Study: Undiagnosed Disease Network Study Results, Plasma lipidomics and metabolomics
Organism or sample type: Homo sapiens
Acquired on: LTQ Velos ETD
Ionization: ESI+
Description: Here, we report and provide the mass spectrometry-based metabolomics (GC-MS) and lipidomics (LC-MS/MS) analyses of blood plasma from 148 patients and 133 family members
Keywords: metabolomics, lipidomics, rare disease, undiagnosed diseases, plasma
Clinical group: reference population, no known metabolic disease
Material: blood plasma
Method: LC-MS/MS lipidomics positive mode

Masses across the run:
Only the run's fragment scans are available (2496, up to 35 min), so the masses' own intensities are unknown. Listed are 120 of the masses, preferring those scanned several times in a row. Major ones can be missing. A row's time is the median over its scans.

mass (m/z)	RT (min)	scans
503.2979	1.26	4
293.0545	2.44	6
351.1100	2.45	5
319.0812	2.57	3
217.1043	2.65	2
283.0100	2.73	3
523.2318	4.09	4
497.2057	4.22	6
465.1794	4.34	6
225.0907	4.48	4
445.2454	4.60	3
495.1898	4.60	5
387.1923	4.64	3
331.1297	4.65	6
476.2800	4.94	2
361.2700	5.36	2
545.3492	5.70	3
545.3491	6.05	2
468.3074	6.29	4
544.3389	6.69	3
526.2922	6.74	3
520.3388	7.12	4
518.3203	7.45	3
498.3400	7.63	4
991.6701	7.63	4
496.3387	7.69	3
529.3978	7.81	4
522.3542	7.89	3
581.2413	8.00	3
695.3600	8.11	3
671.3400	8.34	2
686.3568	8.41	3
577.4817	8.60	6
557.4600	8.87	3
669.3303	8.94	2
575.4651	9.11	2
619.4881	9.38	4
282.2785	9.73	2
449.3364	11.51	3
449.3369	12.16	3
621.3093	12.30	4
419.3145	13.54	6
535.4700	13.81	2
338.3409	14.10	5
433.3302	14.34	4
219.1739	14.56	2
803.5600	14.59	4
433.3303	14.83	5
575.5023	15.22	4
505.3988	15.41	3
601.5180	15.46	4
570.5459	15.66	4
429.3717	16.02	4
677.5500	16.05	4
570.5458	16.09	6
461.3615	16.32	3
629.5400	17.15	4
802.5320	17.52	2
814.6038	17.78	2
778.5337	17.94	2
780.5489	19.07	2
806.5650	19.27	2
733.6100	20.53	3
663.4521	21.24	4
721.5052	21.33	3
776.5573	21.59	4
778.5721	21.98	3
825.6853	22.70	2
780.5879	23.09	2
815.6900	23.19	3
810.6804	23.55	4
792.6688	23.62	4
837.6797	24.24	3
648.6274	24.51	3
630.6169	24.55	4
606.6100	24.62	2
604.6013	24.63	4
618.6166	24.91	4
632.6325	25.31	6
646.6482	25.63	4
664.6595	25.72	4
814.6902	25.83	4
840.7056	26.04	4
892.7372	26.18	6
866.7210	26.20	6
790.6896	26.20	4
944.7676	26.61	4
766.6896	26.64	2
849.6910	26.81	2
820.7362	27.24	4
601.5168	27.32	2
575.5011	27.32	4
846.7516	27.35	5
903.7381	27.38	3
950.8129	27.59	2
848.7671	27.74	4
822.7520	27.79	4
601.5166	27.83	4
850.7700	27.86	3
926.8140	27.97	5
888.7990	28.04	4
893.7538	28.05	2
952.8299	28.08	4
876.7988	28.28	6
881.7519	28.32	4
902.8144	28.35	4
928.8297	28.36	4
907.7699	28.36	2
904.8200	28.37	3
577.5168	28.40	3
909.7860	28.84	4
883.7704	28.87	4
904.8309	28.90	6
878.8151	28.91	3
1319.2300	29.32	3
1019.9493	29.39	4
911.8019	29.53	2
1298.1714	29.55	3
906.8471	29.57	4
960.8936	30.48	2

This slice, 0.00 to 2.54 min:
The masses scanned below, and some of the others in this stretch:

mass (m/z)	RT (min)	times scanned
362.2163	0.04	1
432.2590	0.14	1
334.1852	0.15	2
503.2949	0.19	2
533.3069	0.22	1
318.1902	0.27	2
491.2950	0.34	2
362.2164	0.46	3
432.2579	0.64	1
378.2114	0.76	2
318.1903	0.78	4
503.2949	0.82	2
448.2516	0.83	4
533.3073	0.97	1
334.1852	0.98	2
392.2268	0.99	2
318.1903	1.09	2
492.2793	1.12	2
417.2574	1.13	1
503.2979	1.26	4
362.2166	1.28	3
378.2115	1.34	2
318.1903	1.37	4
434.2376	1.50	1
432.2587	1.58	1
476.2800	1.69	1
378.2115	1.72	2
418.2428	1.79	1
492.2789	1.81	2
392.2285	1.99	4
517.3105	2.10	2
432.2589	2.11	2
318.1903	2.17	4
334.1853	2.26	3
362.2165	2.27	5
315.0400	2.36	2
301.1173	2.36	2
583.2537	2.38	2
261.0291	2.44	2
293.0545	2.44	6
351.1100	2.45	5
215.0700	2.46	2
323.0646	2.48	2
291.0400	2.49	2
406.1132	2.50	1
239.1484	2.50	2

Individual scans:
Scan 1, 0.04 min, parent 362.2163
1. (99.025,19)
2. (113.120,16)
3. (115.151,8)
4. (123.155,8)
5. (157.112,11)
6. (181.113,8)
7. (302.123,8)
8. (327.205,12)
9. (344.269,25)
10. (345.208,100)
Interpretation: The ion is C17H32NO7+. This scan alone may not settle the call. Much of the strong signal is not assigned to this ion.

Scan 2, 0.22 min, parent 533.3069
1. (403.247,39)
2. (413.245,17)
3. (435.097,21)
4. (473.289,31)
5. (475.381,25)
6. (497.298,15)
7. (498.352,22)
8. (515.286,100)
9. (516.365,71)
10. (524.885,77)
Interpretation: Ion formula probably C28H46NaO8+. This scan alone may not settle the call. Much of the strong signal is not assigned to this ion.

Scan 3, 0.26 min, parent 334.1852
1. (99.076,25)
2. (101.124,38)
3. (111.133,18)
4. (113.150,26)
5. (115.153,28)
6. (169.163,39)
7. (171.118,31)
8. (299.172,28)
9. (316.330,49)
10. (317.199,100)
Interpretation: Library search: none. No confident formula.

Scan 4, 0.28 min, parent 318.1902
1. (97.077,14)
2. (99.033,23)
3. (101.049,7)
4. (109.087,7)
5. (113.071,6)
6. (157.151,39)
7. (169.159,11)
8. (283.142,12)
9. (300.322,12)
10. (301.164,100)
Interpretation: Ion formula probably C15H28NO6+.
Peak formulas, by exact mass: 169.159 = C11H21O+; 301.164 = C15H25O6+ (NH3 lost)

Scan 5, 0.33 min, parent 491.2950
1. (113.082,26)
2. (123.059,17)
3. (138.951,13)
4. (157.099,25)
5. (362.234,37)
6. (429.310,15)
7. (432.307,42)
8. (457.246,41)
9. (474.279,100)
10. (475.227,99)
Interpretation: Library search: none. No confident formula. By mass alone: 113.082 C4H9N4+.

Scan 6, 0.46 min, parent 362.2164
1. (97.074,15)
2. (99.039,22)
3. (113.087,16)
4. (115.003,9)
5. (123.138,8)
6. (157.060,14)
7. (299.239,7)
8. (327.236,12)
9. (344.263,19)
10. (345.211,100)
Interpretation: The ion is C17H32NO7+. This scan alone may not settle the call. Much of the strong signal is not assigned to this ion.

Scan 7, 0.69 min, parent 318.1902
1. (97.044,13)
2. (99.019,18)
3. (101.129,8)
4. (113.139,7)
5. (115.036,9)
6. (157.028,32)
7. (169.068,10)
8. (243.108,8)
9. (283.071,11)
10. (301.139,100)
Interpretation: The ion is C15H28NO6+. This scan alone may not settle the call. Much of the strong signal is not assigned to this ion.

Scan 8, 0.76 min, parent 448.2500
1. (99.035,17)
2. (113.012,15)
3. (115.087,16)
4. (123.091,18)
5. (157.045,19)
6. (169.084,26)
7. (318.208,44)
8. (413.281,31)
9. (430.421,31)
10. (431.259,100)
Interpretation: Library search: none. No confident formula. By mass alone: 123.091 C7H11N2+.

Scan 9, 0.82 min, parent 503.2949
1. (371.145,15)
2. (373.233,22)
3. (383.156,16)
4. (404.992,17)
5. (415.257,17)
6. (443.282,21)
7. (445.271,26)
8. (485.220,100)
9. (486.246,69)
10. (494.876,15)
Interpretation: Ion formula probably C27H44NaO7+. This scan alone may not settle the call.

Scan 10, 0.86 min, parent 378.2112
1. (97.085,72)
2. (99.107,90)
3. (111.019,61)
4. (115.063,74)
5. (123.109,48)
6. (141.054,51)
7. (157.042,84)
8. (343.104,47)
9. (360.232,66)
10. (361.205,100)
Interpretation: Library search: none. No confident formula. By mass alone: 111.019 C4H3N2O2+.

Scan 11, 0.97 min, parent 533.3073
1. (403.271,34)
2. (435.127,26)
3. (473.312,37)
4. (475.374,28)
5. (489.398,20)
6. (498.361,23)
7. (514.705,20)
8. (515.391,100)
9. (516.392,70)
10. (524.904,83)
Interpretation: Ion formula probably C28H46NaO8+. This scan alone may not settle the call. Much of the strong signal is not assigned to this ion.

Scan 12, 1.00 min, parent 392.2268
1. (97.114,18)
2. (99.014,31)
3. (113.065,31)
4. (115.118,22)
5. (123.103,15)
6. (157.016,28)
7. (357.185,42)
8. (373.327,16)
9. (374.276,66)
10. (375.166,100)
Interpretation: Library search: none. No confident formula.

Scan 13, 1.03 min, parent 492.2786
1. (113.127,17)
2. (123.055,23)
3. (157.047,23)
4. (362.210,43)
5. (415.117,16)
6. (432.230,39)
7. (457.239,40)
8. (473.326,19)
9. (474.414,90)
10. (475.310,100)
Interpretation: Ion formula probably C23H42NO10+. This scan alone may not settle the call. Much of the strong signal is not assigned to this ion.

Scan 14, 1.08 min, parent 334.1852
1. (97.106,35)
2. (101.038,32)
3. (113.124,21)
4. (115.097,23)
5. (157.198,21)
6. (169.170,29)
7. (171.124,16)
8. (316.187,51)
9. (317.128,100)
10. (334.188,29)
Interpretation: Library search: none. No confident formula. By mass alone: 171.124 C7H15N4O+, 169.170 C10H21N2+, 115.097 C4H11N4+, 101.038 C8H5+.

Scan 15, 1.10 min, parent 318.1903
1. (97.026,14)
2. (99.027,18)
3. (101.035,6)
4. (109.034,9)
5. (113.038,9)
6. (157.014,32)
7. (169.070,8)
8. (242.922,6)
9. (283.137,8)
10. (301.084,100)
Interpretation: The ion is C15H28NO6+. This scan alone may not settle the call. Much of the strong signal is not assigned to this ion.

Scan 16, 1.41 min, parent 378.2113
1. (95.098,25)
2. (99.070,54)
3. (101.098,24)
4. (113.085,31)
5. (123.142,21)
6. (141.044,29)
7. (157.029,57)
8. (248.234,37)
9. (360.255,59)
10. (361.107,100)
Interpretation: Ion formula probably C17H32NO8+. This scan alone may not settle the call. Much of the strong signal is not assigned to this ion.

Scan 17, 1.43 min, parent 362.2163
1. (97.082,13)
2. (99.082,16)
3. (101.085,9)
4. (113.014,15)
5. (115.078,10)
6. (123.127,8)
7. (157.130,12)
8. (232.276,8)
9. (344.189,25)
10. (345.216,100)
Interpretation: The ion is C17H32NO7+. This scan alone may not settle the call.

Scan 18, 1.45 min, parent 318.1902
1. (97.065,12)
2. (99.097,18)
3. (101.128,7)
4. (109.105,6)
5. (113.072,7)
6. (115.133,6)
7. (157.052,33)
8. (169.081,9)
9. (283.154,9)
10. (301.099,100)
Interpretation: The ion is C15H28NO6+. This scan alone may not settle the call. Much of the strong signal is not assigned to this ion.

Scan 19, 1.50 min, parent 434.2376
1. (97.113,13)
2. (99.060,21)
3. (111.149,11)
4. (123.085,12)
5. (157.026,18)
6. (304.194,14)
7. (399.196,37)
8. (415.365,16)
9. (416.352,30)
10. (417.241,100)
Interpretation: Ion formula probably C20H36NO9+. This scan alone may not settle the call. Much of the strong signal is not assigned to this ion.

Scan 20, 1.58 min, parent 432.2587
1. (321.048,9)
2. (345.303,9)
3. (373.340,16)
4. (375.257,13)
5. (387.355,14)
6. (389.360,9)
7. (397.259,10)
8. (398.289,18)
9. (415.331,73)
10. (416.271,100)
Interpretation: Ion formula probably C21H38NO8+. This scan alone may not settle the call. Much of the strong signal is not assigned to this ion.

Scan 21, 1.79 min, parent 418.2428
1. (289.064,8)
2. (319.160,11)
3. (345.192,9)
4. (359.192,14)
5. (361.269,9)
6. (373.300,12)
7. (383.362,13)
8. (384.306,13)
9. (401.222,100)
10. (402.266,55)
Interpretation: Ion formula probably C20H36NO8+. This scan alone may not settle the call.

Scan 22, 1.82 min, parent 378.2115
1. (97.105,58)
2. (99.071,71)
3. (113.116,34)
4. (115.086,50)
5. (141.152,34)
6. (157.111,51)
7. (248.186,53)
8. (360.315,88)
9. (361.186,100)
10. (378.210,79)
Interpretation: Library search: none. No confident formula. Losses from the precursor: NH3 to 361.186. By mass alone: 115.086 C5H11N2O+.

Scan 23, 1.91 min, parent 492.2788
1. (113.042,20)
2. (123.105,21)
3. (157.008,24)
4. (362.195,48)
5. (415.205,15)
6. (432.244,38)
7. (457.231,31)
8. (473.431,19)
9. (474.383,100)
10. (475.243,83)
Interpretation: The ion is C23H42NO10+. This scan alone may not settle the call.

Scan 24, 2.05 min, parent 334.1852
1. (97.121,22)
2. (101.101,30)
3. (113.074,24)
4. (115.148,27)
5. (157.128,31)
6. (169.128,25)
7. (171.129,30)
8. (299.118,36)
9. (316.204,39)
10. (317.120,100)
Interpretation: The ion is C15H28NO7+. This scan alone may not settle the call. Much of the strong signal is not assigned to this ion.

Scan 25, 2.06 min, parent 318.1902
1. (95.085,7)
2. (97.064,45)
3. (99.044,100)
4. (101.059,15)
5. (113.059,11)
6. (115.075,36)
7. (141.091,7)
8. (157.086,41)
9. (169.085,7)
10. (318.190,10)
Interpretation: The ion is C15H28NO6+.
Peak formulas, by exact mass: 95.085 = C7H11+; 97.064 = C6H9O+; 99.044 = C5H7O2+; 101.059 = C5H9O2+; 113.059 = C6H9O2+; 115.075 = C6H11O2+; 141.091 = C8H13O2+; 157.086 = C8H13O3+; 169.085 = C9H13O3+; 318.190 = C15H28NO6+ precursor

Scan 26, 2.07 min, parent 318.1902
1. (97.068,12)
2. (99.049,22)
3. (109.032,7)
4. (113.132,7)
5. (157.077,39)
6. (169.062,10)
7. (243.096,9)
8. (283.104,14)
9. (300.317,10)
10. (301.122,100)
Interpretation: The ion is C15H28NO6+. This scan alone may not settle the call. Much of the strong signal is not assigned to this ion.

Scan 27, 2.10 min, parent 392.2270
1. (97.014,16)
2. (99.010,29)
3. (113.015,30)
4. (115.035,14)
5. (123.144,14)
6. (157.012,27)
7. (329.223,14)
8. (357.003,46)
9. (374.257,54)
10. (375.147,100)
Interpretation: Ion formula probably C18H34NO8+. This scan alone may not settle the call. Much of the strong signal is not assigned to this ion.

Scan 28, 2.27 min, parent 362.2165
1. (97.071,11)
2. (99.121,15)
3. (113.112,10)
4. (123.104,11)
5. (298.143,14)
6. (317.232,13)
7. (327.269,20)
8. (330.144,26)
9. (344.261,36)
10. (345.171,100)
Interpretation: The ion is C17H32NO7+. This scan alone may not settle the call. Much of the strong signal is not assigned to this ion.

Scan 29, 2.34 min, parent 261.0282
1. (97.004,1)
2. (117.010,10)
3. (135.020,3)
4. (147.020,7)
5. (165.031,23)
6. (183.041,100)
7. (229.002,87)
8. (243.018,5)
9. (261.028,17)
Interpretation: Reads as calcium adduct ion (CaC8H13O7+).

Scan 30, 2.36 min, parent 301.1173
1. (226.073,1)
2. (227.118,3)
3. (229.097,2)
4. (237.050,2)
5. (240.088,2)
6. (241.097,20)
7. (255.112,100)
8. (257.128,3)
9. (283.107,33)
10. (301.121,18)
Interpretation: Ion C16H17N2O4+, likely [M+H]+ of C16H16N2O4; structure open.
Peak formulas, by exact mass: 241.097 = C14H13N2O2+ (C2H4O2 lost); 255.112 = C15H15N2O2+ (CH2O2 lost); 283.107 = C16H15N2O3+ (H2O lost); 301.121 = C16H17N2O4+ precursor
Ranked candidates for C16H16N2O4 [M+H]+: C=CC1=C(C)C(=CC2=C(C)C(=CCC(=O)O)C(=O)N2)NC1=O (in silico), p=0.05; C=CC1=C(C)C(=O)NC1=CC1=C(C)C(=CCC(=O)O)C(=O)N1 (in silico), p=0.05; not listed, p=0.90

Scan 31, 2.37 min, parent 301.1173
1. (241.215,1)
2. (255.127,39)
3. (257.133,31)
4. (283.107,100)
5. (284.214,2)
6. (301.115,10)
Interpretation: [M+H]+ of C16H16N2O4; best candidate, uncertain: NPPB, O=C(O)c1cc([N+](=O)[O-])ccc1NCCCc1ccccc1.
Peak formulas, by exact mass: 283.107 = C16H15N2O3+ (H2O lost); 301.115 = C16H17N2O4+ precursor
Ranked candidates for C16H16N2O4 [M+H]+: NPPB, O=C(O)c1cc([N+](=O)[O-])ccc1NCCCc1ccccc1, p=0.68; 4-[3-(4-nitrophenyl)propylamino]benzoic acid, O=C(O)c1ccc(NCCCc2ccc([N+](=O)[O-])cc2)cc1, p=0.07; COc1ccc(-c2[nH]nc3oc(=O)c(CCO)c(C)c23)cc1, p=0.05; not listed, p=0.20

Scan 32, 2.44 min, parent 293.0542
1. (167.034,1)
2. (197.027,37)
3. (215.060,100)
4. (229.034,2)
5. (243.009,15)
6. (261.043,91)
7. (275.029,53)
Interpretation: Reads as inorganic or metal-containing ion. This scan alone may not settle the call.

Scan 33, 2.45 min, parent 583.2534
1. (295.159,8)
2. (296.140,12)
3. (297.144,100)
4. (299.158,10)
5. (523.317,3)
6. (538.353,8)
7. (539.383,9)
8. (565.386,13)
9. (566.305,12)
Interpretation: Ion formula probably C33H35N4O6+. This scan alone may not settle the call.
Peak formulas, by exact mass: 296.140 = C17H18N3O2+; 297.144 = C14H21N2O5+

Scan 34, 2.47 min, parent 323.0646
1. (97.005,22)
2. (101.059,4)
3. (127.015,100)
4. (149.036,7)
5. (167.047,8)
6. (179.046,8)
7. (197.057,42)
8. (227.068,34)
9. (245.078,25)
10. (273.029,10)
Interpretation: Ion formula probably C8H21O9P2+.
Peak formulas, by exact mass: 97.005 = CH6O3P+; 101.059 = C5H9O2+; 127.015 = C2H8O4P+; 149.036 = C5H10O3P+; 167.047 = C5H12O4P+; 179.046 = C6H12O4P+; 197.057 = C6H14O5P+; 227.068 = C7H16O6P+ (CH5O3P lost); 273.029 = C7H15O7P2+

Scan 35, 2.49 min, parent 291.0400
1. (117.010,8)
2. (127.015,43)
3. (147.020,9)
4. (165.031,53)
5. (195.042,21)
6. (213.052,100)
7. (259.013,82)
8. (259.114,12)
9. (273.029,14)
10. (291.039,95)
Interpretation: Reads as metal adduct ion.

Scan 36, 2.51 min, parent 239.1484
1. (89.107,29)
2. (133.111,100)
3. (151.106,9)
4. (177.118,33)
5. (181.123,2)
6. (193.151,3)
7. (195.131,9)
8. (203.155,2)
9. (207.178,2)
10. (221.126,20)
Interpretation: The ion is C10H23O6+. This scan alone may not settle the call. Much of the strong signal is not assigned to this ion.

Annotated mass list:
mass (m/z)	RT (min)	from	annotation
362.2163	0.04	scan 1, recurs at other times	probably C17H32NO7+ (the spectrum may be mixed) (perhaps background, or a peak's tail)
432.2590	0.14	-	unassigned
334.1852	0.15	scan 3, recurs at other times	unassigned (perhaps background, or a peak's tail)
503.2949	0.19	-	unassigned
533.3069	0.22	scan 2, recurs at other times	tentatively C28H46NaO8+ (the spectrum may be mixed) (perhaps background, or a peak's tail)
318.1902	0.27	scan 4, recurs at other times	tentatively C15H28NO6+ (perhaps background, or a peak's tail)
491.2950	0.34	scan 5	unassigned
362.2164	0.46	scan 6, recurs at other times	probably C17H32NO7+ (the spectrum may be mixed) (perhaps background, or a peak's tail)
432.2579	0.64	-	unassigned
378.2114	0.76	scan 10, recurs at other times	unassigned (perhaps background, or a peak's tail)
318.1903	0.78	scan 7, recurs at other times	probably C15H28NO6+ (the spectrum may be mixed) (perhaps background, or a peak's tail)
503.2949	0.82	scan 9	tentatively C27H44NaO7+
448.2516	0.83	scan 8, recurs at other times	unassigned (perhaps background, or a peak's tail)
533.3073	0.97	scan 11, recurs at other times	tentatively C28H46NaO8+ (the spectrum may be mixed) (perhaps background, or a peak's tail)
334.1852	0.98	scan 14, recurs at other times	unassigned (perhaps background, or a peak's tail)
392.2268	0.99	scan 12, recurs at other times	unassigned (perhaps background, or a peak's tail)
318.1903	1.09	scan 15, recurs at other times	probably C15H28NO6+ (the spectrum may be mixed) (perhaps background, or a peak's tail)
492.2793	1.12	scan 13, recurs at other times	tentatively C23H42NO10+ (the spectrum may be mixed) (perhaps background, or a peak's tail)
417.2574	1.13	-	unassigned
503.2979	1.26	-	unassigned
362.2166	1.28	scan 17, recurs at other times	probably C17H32NO7+ (perhaps background, or a peak's tail)
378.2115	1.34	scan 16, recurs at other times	tentatively C17H32NO8+ (the spectrum may be mixed) (perhaps background, or a peak's tail)
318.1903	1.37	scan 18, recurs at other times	probably C15H28NO6+ (the spectrum may be mixed) (perhaps background, or a peak's tail)
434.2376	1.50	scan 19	tentatively C20H36NO9+ (the spectrum may be mixed)
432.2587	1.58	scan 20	tentatively C21H38NO8+ (the spectrum may be mixed)
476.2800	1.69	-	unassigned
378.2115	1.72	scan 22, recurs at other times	unassigned (perhaps background, or a peak's tail)
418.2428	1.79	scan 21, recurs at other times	tentatively C20H36NO8+ (perhaps background, or a peak's tail)
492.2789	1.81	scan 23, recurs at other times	probably C23H42NO10+ (perhaps background, or a peak's tail)
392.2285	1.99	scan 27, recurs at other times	tentatively C18H34NO8+ (the spectrum may be mixed) (perhaps background, or a peak's tail)
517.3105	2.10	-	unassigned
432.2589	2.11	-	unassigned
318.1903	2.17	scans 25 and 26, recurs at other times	C15H28NO6+ (perhaps background, or a peak's tail)
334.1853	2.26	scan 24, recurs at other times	probably C15H28NO7+ (the spectrum may be mixed) (perhaps background, or a peak's tail)
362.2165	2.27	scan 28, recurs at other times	probably C17H32NO7+ (the spectrum may be mixed) (perhaps background, or a peak's tail)
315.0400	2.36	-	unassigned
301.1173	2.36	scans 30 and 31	tentatively NPPB, C16H16N2O4 [M+H]+
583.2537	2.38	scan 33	tentatively C33H35N4O6+
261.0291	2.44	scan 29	probably a calcium adduct ion
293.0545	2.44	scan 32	probably an inorganic or metal-containing ion
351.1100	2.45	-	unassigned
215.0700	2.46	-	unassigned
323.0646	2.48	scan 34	tentatively C8H21O9P2+
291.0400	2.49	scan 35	probably a metal adduct ion
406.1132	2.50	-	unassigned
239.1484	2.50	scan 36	probably C10H23O6+ (the spectrum may be mixed)